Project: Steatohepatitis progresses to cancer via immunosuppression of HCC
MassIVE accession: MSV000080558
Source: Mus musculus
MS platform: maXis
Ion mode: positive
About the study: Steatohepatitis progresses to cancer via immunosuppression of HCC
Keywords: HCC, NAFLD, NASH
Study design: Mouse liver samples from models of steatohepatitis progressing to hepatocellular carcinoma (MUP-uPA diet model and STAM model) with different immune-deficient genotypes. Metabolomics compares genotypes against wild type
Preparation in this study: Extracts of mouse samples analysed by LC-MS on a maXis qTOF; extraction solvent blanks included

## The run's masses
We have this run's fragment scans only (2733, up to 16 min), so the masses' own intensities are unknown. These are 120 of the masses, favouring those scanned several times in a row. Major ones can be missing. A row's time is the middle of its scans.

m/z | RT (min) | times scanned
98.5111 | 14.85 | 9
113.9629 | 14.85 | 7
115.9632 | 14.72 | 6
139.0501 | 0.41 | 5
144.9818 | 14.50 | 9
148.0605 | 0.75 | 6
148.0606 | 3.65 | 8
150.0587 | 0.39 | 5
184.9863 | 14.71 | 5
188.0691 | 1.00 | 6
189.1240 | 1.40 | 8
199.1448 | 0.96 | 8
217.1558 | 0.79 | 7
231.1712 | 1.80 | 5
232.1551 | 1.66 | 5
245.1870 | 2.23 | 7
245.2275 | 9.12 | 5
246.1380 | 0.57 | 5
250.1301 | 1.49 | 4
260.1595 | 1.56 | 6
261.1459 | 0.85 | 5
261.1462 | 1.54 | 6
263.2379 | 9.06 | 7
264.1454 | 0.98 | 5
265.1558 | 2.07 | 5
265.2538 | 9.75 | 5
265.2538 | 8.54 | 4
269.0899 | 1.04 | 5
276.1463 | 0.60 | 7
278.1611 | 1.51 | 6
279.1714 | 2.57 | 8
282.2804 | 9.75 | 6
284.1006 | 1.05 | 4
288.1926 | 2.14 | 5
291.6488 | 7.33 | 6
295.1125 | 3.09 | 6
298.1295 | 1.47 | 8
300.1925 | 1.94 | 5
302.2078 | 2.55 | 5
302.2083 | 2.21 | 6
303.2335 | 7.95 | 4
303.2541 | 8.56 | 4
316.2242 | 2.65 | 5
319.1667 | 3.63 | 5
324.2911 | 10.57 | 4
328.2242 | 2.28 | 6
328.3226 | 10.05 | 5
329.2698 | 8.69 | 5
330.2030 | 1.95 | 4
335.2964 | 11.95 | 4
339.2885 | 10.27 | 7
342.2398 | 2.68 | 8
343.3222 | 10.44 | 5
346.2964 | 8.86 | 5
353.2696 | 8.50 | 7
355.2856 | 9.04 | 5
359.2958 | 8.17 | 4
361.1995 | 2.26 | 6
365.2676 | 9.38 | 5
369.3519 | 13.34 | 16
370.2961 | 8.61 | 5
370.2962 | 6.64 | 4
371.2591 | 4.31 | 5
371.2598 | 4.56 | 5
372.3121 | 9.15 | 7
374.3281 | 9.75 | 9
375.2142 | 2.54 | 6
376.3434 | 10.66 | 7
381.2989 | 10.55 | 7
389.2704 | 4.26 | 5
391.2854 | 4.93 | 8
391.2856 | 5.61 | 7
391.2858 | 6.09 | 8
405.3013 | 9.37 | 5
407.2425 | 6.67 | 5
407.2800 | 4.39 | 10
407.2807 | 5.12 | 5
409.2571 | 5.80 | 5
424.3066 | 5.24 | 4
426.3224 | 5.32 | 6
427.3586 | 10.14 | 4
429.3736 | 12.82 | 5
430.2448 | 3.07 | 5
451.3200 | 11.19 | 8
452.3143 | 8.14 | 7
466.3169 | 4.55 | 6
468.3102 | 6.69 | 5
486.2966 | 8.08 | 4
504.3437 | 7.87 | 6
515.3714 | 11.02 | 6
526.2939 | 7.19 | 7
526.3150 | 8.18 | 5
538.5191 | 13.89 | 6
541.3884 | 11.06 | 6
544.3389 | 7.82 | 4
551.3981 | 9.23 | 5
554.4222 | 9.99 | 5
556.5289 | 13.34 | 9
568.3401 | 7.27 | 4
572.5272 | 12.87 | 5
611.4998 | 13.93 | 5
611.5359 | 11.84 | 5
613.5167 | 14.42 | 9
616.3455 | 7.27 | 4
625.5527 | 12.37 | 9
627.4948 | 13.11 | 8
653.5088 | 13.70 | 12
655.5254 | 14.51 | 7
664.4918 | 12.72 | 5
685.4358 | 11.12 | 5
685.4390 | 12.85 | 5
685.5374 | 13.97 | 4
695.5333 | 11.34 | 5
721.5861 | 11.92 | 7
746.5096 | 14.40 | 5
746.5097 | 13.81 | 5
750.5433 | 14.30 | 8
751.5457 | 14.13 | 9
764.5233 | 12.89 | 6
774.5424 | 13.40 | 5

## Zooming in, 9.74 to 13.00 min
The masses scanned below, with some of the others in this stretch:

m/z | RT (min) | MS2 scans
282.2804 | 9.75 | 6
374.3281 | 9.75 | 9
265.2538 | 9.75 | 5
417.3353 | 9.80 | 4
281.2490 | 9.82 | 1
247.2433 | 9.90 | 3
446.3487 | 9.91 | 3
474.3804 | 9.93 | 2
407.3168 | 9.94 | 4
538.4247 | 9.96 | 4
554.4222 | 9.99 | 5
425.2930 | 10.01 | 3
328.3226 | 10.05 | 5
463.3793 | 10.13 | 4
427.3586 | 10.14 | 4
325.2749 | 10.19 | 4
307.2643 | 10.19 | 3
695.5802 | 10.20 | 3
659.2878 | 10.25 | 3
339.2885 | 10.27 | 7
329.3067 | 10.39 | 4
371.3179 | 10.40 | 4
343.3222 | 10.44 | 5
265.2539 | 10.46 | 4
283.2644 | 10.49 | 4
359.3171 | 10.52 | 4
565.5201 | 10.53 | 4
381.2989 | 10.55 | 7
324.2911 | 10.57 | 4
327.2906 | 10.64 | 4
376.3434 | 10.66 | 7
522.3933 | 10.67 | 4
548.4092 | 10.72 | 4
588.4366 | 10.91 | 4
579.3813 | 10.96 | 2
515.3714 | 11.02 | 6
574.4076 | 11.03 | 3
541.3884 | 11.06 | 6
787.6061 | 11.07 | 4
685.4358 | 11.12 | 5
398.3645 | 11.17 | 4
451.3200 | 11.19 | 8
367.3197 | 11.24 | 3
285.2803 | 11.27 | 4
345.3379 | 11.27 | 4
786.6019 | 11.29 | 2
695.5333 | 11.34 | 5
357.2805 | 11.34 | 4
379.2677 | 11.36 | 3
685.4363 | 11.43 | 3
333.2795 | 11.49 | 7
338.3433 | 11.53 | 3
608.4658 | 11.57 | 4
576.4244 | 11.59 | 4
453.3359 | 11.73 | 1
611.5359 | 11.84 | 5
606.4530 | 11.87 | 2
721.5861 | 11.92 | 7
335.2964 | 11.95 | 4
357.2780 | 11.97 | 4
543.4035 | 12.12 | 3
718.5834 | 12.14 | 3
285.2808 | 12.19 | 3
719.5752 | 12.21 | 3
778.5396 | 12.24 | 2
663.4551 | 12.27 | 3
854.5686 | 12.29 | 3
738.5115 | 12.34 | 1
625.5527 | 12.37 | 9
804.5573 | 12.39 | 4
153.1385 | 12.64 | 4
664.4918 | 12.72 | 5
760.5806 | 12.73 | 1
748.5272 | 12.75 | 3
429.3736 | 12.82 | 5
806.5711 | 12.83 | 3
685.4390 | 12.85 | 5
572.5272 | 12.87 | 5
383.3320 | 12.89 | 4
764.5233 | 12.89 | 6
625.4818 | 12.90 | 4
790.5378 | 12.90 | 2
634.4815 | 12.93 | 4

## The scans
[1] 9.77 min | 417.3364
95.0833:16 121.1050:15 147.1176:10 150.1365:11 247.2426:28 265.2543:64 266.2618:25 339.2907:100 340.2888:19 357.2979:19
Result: Ion C27H45O3+, likely [M+H]+ of C27H44O3; structure open. Estimated probability 0.90.
Structure candidates for C27H44O3 [M+H]+, most likely first:
  33% Calcitriol, C=C1C(=CC=C2CCCC3(C)C2CCC3C(C)CCCC(C)(C)O)CC(O)CC1O
  12% Tacalcitol, C=C1C(=CC=C2CCCC3(C)C2CCC3C(C)CCC(O)C(C)C)CC(O)CC1O
  8% Secalciferol, C=C1CCC(O)CC1=CC=C1CCCC2(C)C1CCC2C(C)CCC(O)C(C)(C)O
  47% other

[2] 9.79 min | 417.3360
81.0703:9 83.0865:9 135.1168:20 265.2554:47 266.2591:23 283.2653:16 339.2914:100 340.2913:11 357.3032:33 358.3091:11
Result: Best ion formula, uncertain: C27H45O3+. Estimated probability 0.68.
Structure candidates for C27H44O3 [M+H]+, most likely first:
  25% Calcitriol, C=C1C(=CC=C2CCCC3(C)C2CCC3C(C)CCCC(C)(C)O)CC(O)CC1O
  4% C=C1CCC(O)C(O)C1=CC=C1CCCC2(C)C1CCC2C(C)CCCC(C)(C)O
  4% Tacalcitol, C=C1C(=CC=C2CCCC3(C)C2CCC3C(C)CCC(O)C(C)C)CC(O)CC1O
  67% other

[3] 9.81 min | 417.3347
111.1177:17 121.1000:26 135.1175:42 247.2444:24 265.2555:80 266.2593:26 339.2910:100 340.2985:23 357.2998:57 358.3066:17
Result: The ion is C27H45O3+. This scan alone may not settle the call.

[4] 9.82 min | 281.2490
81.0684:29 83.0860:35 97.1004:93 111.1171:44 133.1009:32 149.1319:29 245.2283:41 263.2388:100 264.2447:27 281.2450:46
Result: Neutral losses: H2O to 263.2388, 2 H2O to 245.2283. The ion is C18H33O2+.

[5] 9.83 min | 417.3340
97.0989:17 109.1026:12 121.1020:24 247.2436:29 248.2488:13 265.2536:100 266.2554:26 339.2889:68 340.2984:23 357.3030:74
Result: Ion C27H45O3+, likely [M+H]+ of C27H44O3; structure open. This scan alone may not settle the call. Estimated probability 0.73.
Structure candidates for C27H44O3 [M+H]+, most likely first:
  24% Calcitriol, C=C1C(=CC=C2CCCC3(C)C2CCC3C(C)CCCC(C)(C)O)CC(O)CC1O
  9% Tacalcitol, C=C1C(=CC=C2CCCC3(C)C2CCC3C(C)CCC(O)C(C)C)CC(O)CC1O
  6% Secalciferol, C=C1CCC(O)CC1=CC=C1CCCC2(C)C1CCC2C(C)CCC(O)C(C)(C)O
  61% other

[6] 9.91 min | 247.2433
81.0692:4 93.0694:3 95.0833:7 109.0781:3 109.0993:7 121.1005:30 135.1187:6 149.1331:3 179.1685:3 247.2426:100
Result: Best ion formula, uncertain: C18H31+. This scan alone may not settle the call. Estimated probability 0.87.

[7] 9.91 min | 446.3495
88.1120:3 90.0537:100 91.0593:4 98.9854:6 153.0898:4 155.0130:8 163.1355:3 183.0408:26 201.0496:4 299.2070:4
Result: Small ions: 90.0537 C3H8NO2+. Candidate ion formulas, none certain: C24H48NO6+, score 0.33. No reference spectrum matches.

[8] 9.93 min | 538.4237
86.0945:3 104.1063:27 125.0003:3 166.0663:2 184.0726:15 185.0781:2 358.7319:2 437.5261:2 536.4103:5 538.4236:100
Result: A weak lead: LPC O-20:0, C28H60NO6P, [M+H]+. This scan alone may not settle the call. Estimated probability 0.51.

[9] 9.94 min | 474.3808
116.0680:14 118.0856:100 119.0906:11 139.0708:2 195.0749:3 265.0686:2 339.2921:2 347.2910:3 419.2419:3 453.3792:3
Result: Best ion formula, uncertain: C26H52NO6+. Estimated probability 0.79.

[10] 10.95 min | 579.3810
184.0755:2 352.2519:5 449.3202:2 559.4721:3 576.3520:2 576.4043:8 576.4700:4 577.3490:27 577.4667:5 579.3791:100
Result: Formula: undetermined. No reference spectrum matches.

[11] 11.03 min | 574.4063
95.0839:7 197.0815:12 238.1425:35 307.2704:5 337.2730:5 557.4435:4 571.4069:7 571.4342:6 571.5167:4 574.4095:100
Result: Formula: undetermined. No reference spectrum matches.

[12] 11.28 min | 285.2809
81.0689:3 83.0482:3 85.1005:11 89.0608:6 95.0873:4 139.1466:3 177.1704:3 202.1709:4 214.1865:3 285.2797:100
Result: Fragment formulas: 85.1005 C6H13+, 83.0482 C5H7O+, 81.0689 C6H9+. Ion C18H37O2+, likely [M+H]+ of C18H36O2; structure open.

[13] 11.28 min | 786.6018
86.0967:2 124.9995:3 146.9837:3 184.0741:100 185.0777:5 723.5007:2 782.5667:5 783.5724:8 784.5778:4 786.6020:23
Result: The ion is C44H85NO8P+. Estimated probability 1.00. Likely class: Glycerophospholipids.

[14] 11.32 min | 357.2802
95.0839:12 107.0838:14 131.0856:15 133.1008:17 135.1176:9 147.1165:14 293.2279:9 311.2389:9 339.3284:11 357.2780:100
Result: Neutral losses: C2H6O to 311.2389. Assigned product ions: 311.2389 C22H31O+, 293.2279 C22H29+, 147.1165 C11H15+, 135.1176 C10H15+, 133.1008 C10H13+, 131.0856 C10H11+. Likely the lipid FA 22:6 ethyl ester (C24H36O2, [M+H]+). Estimated probability 0.73.

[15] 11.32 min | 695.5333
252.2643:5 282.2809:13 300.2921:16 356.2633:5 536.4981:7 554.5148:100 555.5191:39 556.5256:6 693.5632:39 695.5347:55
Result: Likely inorganic or metal-containing ion. Estimated probability 0.80.

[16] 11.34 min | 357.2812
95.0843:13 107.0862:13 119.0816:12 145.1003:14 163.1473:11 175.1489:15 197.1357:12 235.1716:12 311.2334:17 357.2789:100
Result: Assigned product ions: 175.1489 C13H19+, 145.1003 C11H13+, 107.0862 C8H11+, 95.0843 C7H11+. Best ion formula, uncertain: C24H37O2+.

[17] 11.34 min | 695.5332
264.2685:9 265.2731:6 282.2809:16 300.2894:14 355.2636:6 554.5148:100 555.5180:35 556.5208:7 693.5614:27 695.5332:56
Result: Likely inorganic or metal-containing ion. This scan alone may not settle the call. Estimated probability 0.78.

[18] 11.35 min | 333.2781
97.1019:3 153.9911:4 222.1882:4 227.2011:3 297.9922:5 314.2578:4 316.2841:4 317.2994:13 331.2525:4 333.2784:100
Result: Best ion formula, uncertain: C22H37O2+. This scan alone may not settle the call.

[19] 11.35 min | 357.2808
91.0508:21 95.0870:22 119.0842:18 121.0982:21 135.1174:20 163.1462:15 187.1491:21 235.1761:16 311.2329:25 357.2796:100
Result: Best ion formula, uncertain: C24H37O2+.

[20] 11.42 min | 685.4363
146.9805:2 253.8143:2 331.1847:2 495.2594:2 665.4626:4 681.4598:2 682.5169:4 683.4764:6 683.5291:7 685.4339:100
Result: The ion is C42H63NaO4P+. Another ion of the same compound would help confirm this.

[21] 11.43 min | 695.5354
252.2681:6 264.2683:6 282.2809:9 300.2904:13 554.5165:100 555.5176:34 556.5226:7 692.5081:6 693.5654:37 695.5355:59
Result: Likely inorganic or metal-containing ion. Estimated probability 0.80.

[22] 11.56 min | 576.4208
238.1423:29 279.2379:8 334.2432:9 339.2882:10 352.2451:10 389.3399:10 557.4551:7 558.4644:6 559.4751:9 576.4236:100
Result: Formula: undetermined. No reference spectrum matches.

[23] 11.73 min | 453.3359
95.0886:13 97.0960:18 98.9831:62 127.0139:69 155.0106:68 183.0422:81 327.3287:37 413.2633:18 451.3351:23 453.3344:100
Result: Formula: undetermined. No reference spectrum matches.

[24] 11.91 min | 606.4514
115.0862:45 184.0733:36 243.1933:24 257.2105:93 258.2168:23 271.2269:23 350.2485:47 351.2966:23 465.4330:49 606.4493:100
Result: Neutral losses: C2H8NO4P to 465.4330. The ion is C32H65NO7P+. This scan alone may not settle the call.

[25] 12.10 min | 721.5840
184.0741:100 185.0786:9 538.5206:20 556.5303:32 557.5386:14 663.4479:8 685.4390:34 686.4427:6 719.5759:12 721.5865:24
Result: Likely the lipid SM 34:0;O3 (C39H81N2O7P, [M+H]+). Estimated probability 0.82.

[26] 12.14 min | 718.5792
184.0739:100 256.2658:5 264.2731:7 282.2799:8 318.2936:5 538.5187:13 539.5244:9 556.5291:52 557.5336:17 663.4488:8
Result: Fragments: 556.5291 C34H70NO4+, 538.5187 C34H68NO3+, 282.2799 C18H36NO+, 184.0739 C5H15NO4P+. Lipid: PC O-32:1 (C40H80NO7P, [M+H]+).

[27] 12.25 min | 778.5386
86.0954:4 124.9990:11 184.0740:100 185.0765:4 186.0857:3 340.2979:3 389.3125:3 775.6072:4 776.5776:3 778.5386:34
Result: [M+H]+ of PC 36:6, C44H76NO8P (rule-based lipid annotation). Sum composition; the individual chains are not resolved.

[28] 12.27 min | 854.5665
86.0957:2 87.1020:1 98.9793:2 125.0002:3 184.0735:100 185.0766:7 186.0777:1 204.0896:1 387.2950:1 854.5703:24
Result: Lipid: PC 42:10 (C50H80NO8P, [M+H]+).

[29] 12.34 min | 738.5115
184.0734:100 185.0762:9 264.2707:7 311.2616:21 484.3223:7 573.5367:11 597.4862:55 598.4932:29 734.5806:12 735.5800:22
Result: Assigned ions: 598.4932 C35H69NO4P+, 184.0734 C5H15NO4P+. Best ion formula, uncertain: C41H73NO8P+. Estimated probability 0.89.

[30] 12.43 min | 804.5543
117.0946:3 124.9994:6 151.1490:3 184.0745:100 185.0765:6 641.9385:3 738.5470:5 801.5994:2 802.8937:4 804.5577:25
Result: Lipid: PC 38:7 (C46H78NO8P, [M+H]+). Only the total of carbons and double bonds is known.

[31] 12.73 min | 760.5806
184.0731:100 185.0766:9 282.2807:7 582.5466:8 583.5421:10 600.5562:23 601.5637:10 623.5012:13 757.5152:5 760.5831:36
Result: Ion C42H83NO8P+, likely [M+H]+ of C42H82NO8P; structure open. This scan alone may not settle the call. Estimated probability 0.76.

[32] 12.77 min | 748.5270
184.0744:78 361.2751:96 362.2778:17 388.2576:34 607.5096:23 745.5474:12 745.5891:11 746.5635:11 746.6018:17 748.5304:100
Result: The ion is C43H75NO7P+. Estimated probability 1.00. Likely class: Glycerophospholipids.

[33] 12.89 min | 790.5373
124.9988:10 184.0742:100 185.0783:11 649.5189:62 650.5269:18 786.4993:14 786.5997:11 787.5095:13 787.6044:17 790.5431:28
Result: The ion is C45H77NO8P+. Estimated probability 1.00. Likely class: Glycerophospholipids.

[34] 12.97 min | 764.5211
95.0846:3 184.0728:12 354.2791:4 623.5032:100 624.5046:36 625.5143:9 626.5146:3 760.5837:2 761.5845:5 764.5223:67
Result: The ion is C43H75NO8P+. Estimated probability 0.99. Likely class: Glycerophospholipids.

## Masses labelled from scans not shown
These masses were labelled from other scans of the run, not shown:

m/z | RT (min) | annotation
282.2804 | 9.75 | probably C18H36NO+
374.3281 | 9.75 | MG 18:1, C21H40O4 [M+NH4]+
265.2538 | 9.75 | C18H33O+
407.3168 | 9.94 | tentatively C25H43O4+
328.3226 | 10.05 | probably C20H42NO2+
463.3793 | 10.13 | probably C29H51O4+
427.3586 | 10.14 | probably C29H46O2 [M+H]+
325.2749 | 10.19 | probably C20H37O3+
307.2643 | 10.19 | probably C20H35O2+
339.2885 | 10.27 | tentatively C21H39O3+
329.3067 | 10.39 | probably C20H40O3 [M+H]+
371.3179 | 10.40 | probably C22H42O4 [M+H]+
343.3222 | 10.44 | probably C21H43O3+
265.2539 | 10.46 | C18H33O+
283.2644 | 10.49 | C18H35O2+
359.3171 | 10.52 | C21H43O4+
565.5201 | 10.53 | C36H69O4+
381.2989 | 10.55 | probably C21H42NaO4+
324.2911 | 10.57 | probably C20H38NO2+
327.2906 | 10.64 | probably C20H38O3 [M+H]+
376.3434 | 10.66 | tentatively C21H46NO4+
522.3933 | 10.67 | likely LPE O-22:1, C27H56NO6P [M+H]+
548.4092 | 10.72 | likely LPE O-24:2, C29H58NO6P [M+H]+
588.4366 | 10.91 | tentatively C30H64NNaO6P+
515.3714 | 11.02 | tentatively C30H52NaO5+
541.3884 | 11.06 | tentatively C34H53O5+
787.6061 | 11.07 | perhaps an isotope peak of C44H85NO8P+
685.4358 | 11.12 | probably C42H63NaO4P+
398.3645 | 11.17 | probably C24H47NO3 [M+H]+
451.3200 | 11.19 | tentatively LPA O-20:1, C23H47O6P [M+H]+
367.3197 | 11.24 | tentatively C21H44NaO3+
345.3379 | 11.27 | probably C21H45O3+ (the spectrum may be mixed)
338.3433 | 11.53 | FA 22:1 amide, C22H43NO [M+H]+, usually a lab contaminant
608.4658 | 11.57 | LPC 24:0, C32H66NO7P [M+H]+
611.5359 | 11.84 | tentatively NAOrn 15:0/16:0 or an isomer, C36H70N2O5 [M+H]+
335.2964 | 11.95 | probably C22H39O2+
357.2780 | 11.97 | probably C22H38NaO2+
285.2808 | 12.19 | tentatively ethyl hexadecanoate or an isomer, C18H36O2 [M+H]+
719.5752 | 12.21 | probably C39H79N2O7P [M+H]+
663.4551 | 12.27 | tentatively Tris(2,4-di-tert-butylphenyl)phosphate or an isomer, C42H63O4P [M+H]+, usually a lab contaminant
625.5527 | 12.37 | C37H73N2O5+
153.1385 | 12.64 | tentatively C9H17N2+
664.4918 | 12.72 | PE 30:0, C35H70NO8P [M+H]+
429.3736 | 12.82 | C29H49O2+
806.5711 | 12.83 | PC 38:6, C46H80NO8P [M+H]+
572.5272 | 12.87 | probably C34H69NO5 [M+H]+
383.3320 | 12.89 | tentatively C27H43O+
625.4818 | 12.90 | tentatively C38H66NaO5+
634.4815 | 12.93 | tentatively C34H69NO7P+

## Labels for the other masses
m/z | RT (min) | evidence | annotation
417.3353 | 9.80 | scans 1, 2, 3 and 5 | probably C27H44O3 [M+H]+
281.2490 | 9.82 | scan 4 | probably C18H33O2+
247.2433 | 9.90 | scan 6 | tentatively C18H31+
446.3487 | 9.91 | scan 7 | not assigned
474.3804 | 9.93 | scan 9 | tentatively C26H52NO6+
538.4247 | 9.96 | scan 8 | tentatively LPC O-20:0, C28H60NO6P [M+H]+
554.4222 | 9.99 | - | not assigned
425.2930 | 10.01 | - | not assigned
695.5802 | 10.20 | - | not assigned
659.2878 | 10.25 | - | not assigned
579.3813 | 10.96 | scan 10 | not assigned
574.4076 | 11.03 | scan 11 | not assigned
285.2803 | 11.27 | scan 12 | probably C18H36O2 [M+H]+
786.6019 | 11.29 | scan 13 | C44H85NO8P+
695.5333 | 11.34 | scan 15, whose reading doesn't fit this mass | not assigned
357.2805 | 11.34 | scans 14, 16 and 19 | likely FA 22:6 ethyl ester, C24H36O2 [M+H]+
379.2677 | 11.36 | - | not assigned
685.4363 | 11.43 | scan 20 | probably C42H63NaO4P+
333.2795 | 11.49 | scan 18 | tentatively C22H37O2+
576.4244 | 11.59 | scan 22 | not assigned
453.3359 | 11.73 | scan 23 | not assigned
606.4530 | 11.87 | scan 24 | probably C32H65NO7P+
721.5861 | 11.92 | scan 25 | likely SM 34:0;O3, C39H81N2O7P [M+H]+
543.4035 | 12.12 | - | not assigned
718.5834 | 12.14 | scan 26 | PC O-32:1, C40H80NO7P [M+H]+
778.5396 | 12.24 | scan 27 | PC 36:6, C44H76NO8P [M+H]+
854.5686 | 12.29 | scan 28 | PC 42:10, C50H80NO8P [M+H]+
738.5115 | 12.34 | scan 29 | tentatively C41H73NO8P+
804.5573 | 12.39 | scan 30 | PC 38:7, C46H78NO8P [M+H]+
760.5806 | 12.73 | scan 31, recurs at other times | probably C42H82NO8P [M+H]+ (perhaps background, or a peak's tail)
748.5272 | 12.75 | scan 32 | C43H75NO7P+
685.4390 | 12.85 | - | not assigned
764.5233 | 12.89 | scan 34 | C43H75NO8P+
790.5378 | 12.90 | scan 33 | C45H77NO8P+